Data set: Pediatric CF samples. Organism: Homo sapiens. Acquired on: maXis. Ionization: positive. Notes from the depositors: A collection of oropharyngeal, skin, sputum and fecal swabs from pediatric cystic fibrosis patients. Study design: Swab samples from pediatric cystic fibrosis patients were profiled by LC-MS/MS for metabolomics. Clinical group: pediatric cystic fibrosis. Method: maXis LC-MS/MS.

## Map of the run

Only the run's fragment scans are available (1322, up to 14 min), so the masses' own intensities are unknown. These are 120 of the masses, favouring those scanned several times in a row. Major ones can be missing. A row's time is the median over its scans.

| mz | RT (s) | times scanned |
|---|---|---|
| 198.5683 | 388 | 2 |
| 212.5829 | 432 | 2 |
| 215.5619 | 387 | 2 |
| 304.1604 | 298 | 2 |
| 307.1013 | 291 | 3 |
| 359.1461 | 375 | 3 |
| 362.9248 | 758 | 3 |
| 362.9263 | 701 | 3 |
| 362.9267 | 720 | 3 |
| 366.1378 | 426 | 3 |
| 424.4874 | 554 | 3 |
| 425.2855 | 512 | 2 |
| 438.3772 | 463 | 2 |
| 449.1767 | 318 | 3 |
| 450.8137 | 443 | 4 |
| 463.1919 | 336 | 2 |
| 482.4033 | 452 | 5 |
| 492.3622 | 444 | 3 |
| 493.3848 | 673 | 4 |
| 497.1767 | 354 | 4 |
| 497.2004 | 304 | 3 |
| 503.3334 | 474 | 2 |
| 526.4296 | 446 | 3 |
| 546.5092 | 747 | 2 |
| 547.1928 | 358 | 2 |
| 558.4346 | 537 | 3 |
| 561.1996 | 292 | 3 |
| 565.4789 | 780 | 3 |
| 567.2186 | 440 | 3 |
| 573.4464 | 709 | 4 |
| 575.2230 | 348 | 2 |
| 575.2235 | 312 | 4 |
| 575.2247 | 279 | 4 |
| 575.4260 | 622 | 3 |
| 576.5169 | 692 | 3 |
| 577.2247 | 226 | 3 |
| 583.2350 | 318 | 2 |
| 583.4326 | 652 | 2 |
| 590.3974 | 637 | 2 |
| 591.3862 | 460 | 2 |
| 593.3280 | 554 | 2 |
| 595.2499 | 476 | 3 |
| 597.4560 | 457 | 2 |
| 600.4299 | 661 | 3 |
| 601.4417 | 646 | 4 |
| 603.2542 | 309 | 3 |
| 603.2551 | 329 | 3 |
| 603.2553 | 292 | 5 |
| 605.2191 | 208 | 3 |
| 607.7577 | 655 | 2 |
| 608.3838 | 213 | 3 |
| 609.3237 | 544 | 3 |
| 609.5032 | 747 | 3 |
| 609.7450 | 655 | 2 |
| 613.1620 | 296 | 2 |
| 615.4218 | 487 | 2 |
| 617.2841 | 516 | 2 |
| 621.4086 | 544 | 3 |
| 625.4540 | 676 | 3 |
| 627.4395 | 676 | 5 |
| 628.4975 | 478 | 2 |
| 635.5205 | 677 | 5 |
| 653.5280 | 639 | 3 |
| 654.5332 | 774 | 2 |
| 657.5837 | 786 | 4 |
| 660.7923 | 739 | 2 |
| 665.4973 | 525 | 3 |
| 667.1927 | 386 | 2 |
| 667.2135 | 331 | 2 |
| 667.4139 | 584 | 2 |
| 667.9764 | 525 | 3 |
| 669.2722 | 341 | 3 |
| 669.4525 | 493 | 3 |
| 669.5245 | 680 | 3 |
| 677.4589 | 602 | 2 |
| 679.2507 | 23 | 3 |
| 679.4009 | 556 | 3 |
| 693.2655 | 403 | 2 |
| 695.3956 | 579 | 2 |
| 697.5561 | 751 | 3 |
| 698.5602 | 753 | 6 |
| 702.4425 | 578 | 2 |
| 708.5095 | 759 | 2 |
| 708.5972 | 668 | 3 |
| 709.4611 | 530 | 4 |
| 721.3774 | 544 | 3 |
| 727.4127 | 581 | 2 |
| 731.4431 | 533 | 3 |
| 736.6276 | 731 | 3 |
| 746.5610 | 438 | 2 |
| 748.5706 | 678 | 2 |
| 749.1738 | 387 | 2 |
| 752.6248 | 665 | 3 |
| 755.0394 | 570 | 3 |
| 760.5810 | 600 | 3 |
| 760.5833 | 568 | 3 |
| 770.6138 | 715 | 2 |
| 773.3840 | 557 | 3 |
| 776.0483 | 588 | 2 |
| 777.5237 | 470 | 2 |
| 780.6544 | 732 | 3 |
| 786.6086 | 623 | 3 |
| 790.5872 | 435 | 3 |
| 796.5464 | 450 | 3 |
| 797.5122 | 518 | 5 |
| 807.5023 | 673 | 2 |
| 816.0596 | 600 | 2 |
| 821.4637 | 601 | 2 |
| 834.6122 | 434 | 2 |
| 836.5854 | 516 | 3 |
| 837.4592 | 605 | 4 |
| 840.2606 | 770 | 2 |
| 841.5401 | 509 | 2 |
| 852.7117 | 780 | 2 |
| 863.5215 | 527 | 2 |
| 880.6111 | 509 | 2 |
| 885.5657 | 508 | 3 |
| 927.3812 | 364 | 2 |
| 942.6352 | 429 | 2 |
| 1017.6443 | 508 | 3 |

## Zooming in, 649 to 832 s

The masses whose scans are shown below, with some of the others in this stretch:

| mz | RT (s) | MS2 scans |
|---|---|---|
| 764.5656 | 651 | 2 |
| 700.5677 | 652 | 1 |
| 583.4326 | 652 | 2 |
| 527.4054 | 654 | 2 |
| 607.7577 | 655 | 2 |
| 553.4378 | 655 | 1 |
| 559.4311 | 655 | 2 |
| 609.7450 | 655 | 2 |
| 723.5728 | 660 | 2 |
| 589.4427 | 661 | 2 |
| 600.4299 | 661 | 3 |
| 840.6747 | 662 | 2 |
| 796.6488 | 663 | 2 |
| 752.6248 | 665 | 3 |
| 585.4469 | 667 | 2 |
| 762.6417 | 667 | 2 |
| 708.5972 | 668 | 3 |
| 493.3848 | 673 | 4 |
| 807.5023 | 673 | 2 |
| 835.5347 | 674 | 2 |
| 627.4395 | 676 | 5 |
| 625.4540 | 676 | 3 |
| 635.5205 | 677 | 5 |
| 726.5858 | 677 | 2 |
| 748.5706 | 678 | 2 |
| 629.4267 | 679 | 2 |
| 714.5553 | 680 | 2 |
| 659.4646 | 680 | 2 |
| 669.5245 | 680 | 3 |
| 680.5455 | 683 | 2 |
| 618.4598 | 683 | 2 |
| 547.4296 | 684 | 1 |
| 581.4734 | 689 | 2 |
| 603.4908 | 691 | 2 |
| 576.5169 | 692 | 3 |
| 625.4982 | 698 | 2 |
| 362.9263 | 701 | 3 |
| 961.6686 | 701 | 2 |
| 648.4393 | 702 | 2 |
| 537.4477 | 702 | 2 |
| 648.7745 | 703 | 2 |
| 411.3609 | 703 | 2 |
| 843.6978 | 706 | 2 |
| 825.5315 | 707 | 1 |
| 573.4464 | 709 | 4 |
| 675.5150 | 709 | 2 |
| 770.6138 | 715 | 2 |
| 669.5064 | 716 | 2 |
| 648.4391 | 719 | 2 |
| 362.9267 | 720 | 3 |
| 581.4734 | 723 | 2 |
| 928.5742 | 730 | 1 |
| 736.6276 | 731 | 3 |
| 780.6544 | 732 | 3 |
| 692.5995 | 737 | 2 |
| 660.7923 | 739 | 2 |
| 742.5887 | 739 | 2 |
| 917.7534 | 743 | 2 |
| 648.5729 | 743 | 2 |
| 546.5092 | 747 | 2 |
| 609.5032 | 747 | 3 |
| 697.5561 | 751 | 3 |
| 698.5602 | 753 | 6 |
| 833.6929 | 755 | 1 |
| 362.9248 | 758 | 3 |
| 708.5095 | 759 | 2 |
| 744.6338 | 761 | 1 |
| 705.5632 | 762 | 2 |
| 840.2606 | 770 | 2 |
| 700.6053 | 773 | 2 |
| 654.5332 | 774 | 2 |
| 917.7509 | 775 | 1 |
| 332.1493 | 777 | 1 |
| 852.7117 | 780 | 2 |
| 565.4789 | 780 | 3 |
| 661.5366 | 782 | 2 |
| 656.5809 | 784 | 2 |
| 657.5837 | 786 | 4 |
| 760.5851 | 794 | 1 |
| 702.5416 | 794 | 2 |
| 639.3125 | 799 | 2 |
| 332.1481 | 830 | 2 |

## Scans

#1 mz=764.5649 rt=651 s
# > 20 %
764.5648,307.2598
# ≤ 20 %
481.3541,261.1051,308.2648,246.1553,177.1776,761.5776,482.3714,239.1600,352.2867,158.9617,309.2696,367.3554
Composition C42H79NNaO9+; not identified further. Another ion of the same compound would help confirm this.

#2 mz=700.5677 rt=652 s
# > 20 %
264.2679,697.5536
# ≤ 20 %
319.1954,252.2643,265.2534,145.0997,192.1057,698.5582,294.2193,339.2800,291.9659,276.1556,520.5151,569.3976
Fragments are those of a hexosylceramide. Mass fits HexCer 18:1;O2/16:0, C40H77NO8, as [M+H]+.
Peak assignments: m/z 294.2193 C21H28N+ | m/z 264.2679 C18H34N+

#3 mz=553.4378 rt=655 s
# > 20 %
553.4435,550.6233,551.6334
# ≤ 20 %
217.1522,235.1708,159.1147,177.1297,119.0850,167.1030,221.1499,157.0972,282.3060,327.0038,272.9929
By mass alone: 119.0850 C9H11+. No confident formula. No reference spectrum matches.

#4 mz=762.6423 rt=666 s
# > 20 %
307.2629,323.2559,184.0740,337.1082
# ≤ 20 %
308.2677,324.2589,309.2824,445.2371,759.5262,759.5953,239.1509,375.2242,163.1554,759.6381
By mass alone: 163.1554 C6H19N4O+. No confident formula. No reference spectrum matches.

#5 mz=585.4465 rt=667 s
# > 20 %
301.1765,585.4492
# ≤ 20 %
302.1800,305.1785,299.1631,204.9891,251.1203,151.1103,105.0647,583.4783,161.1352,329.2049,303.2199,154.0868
Best ion formula, uncertain: C37H61O5+. A better scan would help confirm this. Some main peaks are unassigned, so the spectrum may be mixed.

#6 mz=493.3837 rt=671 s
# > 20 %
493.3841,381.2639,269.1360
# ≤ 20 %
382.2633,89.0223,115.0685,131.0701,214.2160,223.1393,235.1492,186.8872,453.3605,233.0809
Best ion formula, uncertain: C28H54NaO5+. A better scan would help confirm this.

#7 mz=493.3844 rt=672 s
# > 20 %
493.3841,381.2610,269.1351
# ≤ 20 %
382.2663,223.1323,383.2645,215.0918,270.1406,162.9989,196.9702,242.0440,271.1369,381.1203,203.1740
C28H54NaO5+; most likely C28H54O5 as [M+Na]+. No structure assigned.
Structure candidates for C28H54O5 [M+Na]+, most likely first: 2-ethylhexyl 6-[6-(2-ethylhexoxy)-6-oxohexoxy]hexanoate, CCCCC(CC)COC(=O)CCCCCOCCCCCC(=O)OCC(CC)CCCC: 21% | CCCCC(CC)COC(=O)CC(OCC(CC)CCCC)C(=O)OCC(CC)CCCC (in silico): 3% | none of these: 76%
Peak assignments: m/z 493.3841 C28H54NaO5+ (precursor) | m/z 381.2610 C20H38NaO5+ | m/z 269.1351 C12H22NaO5+ | m/z 223.1323 C13H19O3+

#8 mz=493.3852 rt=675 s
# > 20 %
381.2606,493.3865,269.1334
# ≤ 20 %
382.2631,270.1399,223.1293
C28H54NaO5+; most likely C28H54O5 as [M+Na]+. No structure assigned. A better scan would help confirm this.
Peak assignments: m/z 493.3865 C28H54NaO5+ (precursor) | m/z 381.2606 C20H38NaO5+

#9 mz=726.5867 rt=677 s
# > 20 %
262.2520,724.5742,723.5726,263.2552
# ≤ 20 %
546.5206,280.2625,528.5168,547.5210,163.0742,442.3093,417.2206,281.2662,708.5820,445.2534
Likely the lipid HexCer 36:2;O2 (C42H79NO8, [M+H]+).
Peak assignments: m/z 546.5206 C36H68NO2+ | m/z 280.2625 C18H34NO+ | m/z 262.2520 C18H32N+ | m/z 163.0742 C10H11O2+

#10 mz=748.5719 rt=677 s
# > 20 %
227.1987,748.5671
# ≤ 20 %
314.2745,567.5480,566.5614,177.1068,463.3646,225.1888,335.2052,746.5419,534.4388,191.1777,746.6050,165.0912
Elutes with scan 9, and the two masses fit one molecule, C42H79NO8, as [M+H]+ there and [M+Na]+ here. So this ion is probably C42H79NNaO8+.

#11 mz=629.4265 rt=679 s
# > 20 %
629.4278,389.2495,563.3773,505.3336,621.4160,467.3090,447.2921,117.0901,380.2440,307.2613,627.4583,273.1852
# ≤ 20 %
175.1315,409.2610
No confident formula. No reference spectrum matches.

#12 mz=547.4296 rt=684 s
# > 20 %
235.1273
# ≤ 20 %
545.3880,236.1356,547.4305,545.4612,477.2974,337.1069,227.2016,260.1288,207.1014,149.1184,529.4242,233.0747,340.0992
No confident formula. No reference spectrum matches.

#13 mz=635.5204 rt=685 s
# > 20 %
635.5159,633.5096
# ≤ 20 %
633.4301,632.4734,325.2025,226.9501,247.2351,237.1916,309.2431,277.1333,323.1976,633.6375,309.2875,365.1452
No confident formula. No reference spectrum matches.

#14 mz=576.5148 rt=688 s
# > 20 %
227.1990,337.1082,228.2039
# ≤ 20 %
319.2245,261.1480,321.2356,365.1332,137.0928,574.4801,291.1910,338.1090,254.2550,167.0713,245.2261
C33H70NO6+; most likely C33H66O6 as [M+NH4]+. No structure assigned. A better scan would help confirm this.
Structure candidates for C33H66O6 [M+NH4]+, most likely first: 2-[2-[2-(2-tridecoxyethoxy)ethoxy]ethoxy]ethyl dodecanoate, CCCCCCCCCCCCCOCCOCCOCCOCCOC(=O)CCCCCCCCCCC: 39% | none of these: 61%
Peak assignments: m/z 245.2261 C18H29+ | m/z 227.1990 C14H27O2+

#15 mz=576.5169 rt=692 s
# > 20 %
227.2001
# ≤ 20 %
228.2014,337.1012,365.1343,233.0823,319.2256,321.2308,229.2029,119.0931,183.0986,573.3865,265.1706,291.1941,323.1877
C33H70NO6+; most likely C33H66O6 as [M+NH4]+. No structure assigned. Class: Fatty Acyls.
Structure candidates for C33H66O6 [M+NH4]+, most likely first: 2-[2-[2-(2-tridecoxyethoxy)ethoxy]ethoxy]ethyl dodecanoate, CCCCCCCCCCCCCOCCOCCOCCOCCOC(=O)CCCCCCCCCCC: 51% | none of these: 49%
Peak assignments: m/z 227.2001 C14H27O2+

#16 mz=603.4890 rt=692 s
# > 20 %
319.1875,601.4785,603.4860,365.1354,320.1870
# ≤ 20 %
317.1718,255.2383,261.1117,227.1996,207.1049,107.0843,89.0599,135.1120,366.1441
By mass alone: 135.1120 C5H15N2O2+, 89.0599 C4H9O2+. No confident formula. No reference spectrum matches.

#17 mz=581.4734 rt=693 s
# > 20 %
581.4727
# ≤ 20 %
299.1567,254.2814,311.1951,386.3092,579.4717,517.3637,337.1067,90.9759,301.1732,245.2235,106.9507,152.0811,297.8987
Elutes with scan 14, and the two masses fit one molecule, C33H66O6, as [M+NH4]+ there and [M+Na]+ here. So this ion is probably C33H66NaO6+.

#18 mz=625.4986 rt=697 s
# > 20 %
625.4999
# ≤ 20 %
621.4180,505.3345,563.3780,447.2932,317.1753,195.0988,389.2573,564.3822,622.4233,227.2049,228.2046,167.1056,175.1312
Best ion formula, uncertain: C35H70NaO7+. Another ion of the same compound would help confirm this.

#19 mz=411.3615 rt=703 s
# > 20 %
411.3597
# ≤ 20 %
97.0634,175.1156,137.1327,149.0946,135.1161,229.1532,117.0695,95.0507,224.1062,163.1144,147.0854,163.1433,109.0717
Best ion formula, uncertain: C29H47O+.

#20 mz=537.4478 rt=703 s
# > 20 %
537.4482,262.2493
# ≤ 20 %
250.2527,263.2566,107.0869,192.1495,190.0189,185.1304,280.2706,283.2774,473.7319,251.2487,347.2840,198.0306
Composition C31H62NaO5+; not identified further. Another ion of the same compound would help confirm this.

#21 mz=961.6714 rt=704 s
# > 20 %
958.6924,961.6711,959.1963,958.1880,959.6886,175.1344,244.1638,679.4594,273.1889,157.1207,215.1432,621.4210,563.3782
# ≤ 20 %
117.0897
No confident formula. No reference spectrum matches.

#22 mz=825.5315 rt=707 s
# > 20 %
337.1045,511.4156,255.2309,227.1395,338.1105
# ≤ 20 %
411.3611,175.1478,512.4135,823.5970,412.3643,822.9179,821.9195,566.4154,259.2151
No confident formula. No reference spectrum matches.

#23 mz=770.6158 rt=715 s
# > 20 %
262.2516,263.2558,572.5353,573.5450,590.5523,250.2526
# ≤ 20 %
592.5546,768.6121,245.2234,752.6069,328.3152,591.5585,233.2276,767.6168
Lipid HexCer 38:2;O3 (C44H83NO9, [M+H]+); chains and positions are not fixed.
Peak assignments: m/z 592.5546 C42H72O+• | m/z 573.5450 C35H73O5+ | m/z 262.2516 C18H32N+ | m/z 250.2526 C17H32N+

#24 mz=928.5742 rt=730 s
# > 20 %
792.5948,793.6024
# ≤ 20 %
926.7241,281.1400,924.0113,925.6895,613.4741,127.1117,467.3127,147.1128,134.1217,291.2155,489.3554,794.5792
By mass alone: 127.1117 C8H15O+. No confident formula. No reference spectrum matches.

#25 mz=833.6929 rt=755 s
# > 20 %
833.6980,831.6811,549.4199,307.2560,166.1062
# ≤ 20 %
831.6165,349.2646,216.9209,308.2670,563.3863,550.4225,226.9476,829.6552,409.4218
No confident formula. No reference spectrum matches.

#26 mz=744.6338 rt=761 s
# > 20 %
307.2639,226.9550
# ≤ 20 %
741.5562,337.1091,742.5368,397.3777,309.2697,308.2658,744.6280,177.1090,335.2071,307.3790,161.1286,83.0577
No confident formula. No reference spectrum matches.

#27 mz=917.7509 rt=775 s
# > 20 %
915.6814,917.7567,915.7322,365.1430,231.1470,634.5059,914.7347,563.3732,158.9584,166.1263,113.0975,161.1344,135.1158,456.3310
By mass alone: 135.1158 C10H15+. No confident formula. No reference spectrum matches.

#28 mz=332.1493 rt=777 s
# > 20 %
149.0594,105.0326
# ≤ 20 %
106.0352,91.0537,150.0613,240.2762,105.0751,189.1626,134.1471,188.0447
Diethylene glycol dibenzoate, O=C(OCCOCCOC(=O)c1ccccc1)c1ccccc1; C18H18O5, [M+NH4]+. No standard was run. Class: Benzene and substituted derivatives.
Structure candidates for C18H18O5 [M+NH4]+, most likely first: Diethylene glycol dibenzoate, O=C(OCCOCCOC(=O)c1ccccc1)c1ccccc1: 94% | none of these: 6%
Peak assignments: m/z 149.0594 C9H9O2+ (*CCOC(=O)c1ccccc1) | m/z 105.0326 C7H5O+ benzoyl | m/z 91.0537 C7H7+

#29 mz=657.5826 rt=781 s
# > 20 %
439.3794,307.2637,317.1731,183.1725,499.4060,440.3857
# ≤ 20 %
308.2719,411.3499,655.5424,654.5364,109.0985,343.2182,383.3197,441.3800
Best ion formula, uncertain: C39H78NO6+. What was isolated is the M+1 isotope of that ion.

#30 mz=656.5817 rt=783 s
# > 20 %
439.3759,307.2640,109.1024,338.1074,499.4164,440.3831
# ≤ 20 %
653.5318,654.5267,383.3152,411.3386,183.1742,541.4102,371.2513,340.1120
Level 3: TG 36:0 | C39H74O6 | [M+NH4]+. Only the total of carbons and double bonds is known.
Peak assignments: m/z 439.3759 C27H51O4+ | m/z 383.3152 C23H43O4+ | m/z 183.1742 C12H23O+

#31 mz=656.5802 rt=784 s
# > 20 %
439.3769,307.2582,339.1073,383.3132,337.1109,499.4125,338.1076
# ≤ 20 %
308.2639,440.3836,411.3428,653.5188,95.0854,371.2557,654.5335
Level 3: TG 36:0 | C39H74O6 | [M+NH4]+.
Peak assignments: m/z 439.3769 C27H51O4+ | m/z 383.3132 C23H43O4+ | m/z 95.0854 C7H11+

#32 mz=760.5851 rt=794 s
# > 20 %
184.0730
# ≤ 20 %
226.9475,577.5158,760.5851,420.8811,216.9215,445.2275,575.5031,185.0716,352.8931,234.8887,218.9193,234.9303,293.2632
Fragments are those of a phosphatidylcholine. Mass fits PC 34:1, C42H82NO8P, as [M+H]+. Sum composition; the individual chains are not resolved.
Peak assignments: m/z 760.5851 C42H83NO8P+ (precursor) | m/z 577.5158 C37H69O4+ | m/z 575.5031 C37H67O4+ | m/z 184.0730 C5H15NO4P+

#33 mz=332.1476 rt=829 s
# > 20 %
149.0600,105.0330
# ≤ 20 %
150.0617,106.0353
Diethylene glycol dibenzoate, O=C(OCCOCCOC(=O)c1ccccc1)c1ccccc1; C18H18O5, [M+NH4]+. No standard was run. Class: Benzene and substituted derivatives.
Structure candidates for C18H18O5 [M+NH4]+, most likely first: Diethylene glycol dibenzoate, O=C(OCCOCCOC(=O)c1ccccc1)c1ccccc1: 96% | none of these: 4%
Peak assignments: m/z 149.0600 C9H9O2+ (*CCOC(=O)c1ccccc1) | m/z 105.0330 C7H5O+ benzoyl

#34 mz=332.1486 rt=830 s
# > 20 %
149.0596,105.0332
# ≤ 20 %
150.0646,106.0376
Diethylene glycol dibenzoate, O=C(OCCOCCOC(=O)c1ccccc1)c1ccccc1; C18H18O5, [M+NH4]+. No standard was run. Class: Benzene and substituted derivatives.
Structure candidates for C18H18O5 [M+NH4]+, most likely first: Diethylene glycol dibenzoate, O=C(OCCOCCOC(=O)c1ccccc1)c1ccccc1: 96% | none of these: 4%
Peak assignments: m/z 149.0596 C9H9O2+ (*CCOC(=O)c1ccccc1) | m/z 105.0332 C7H5O+ benzoyl

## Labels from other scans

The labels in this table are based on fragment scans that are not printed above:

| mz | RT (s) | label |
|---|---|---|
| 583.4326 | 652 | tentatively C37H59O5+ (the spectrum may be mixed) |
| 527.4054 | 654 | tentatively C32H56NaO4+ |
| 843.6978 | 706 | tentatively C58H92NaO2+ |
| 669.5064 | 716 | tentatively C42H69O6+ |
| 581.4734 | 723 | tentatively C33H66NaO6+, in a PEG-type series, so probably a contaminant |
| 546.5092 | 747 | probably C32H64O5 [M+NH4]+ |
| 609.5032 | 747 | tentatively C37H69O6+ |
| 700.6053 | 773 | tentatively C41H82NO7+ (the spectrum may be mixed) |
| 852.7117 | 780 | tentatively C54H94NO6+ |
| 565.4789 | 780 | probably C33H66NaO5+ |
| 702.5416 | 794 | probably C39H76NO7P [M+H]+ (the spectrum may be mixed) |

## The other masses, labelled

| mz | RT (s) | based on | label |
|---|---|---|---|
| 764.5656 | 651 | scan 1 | probably C42H79NNaO9+ |
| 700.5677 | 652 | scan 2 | HexCer 18:1;O2/16:0, C40H77NO8 [M+H]+ |
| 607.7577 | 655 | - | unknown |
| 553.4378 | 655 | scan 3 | unknown |
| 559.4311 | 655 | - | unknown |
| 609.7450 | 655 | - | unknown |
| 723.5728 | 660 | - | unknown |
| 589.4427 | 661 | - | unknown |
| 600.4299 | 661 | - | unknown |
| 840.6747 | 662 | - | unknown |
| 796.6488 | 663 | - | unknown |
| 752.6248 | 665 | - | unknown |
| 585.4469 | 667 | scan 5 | tentatively C37H61O5+ (the spectrum may be mixed) |
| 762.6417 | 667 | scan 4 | unknown |
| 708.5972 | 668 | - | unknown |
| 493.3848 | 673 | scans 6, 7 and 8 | probably C28H54O5 [M+Na]+ |
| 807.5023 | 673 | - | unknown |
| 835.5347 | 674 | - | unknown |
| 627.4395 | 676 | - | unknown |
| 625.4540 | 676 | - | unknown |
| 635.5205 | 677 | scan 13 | unknown |
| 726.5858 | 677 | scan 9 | likely HexCer 36:2;O2, C42H79NO8 [M+H]+ |
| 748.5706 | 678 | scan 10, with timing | probably [M+Na]+ of the molecule that gives 726.5858 (likely HexCer 36:2;O2) |
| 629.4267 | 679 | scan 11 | unknown |
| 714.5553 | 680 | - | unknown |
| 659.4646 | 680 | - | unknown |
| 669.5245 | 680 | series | probably a PEG-type polymer or detergent, in a series with steps of C2H4O |
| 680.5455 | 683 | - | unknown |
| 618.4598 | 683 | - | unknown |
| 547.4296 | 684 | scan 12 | unknown |
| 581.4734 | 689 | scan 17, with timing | probably [M+Na]+ of the molecule that gives 576.5169 (C33H66O6) |
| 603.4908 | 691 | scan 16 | unknown |
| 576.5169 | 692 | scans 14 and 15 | probably C33H66O6 [M+NH4]+ |
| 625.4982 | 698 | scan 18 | tentatively C35H70NaO7+, in a PEG-type series, so probably a contaminant |
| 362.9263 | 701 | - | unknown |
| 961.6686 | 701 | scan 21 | unknown |
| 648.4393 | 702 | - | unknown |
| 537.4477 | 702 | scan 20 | probably C31H62NaO5+, in a PEG-type series, so probably a contaminant |
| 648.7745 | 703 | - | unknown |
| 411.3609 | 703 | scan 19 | tentatively C29H47O+ |
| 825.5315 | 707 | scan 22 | unknown |
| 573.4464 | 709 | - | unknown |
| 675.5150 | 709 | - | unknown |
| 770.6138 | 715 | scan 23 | HexCer 38:2;O3, C44H83NO9 [M+H]+ |
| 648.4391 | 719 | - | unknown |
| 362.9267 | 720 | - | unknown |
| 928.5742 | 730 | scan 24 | unknown |
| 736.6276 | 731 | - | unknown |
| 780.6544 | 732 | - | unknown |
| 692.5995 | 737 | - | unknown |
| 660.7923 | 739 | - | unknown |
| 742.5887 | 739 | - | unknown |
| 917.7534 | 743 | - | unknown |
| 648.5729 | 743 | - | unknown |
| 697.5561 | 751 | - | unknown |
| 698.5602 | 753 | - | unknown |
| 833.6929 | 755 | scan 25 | unknown |
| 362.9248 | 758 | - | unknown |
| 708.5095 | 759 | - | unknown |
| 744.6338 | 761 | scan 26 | unknown |
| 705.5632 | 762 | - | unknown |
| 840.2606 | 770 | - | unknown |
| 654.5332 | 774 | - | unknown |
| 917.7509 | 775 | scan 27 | unknown |
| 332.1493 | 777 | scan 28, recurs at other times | Diethylene glycol dibenzoate, C18H18O5 [M+NH4]+, usually a lab contaminant (perhaps background, or a peak's tail) |
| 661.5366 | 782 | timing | probably [M+Na]+ of the molecule that gives 656.5809 (TG 36:0) |
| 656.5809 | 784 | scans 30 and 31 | TG 36:0, C39H74O6 [M+NH4]+ |
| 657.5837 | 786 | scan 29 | perhaps an isotope peak of C39H78NO6+ |
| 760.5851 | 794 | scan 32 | PC 34:1, C42H82NO8P [M+H]+ |
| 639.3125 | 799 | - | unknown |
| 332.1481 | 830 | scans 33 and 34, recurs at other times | Diethylene glycol dibenzoate, C18H18O5 [M+NH4]+, usually a lab contaminant (perhaps background, or a peak's tail) |

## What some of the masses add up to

- At 677 s, 2 masses probably come from one molecule, likely HexCer 36:2;O2 (C42H79NO8): 726.5858 [M+H]+ and 748.5706 [M+Na]+.
- At 692 s, 2 masses probably come from one molecule, C33H66O6: 576.5169 [M+NH4]+ and 581.4734 [M+Na]+.
- At 784 s, 2 masses probably come from one molecule, TG 36:0 (C39H74O6): 656.5809 [M+NH4]+ and 661.5366 [M+Na]+.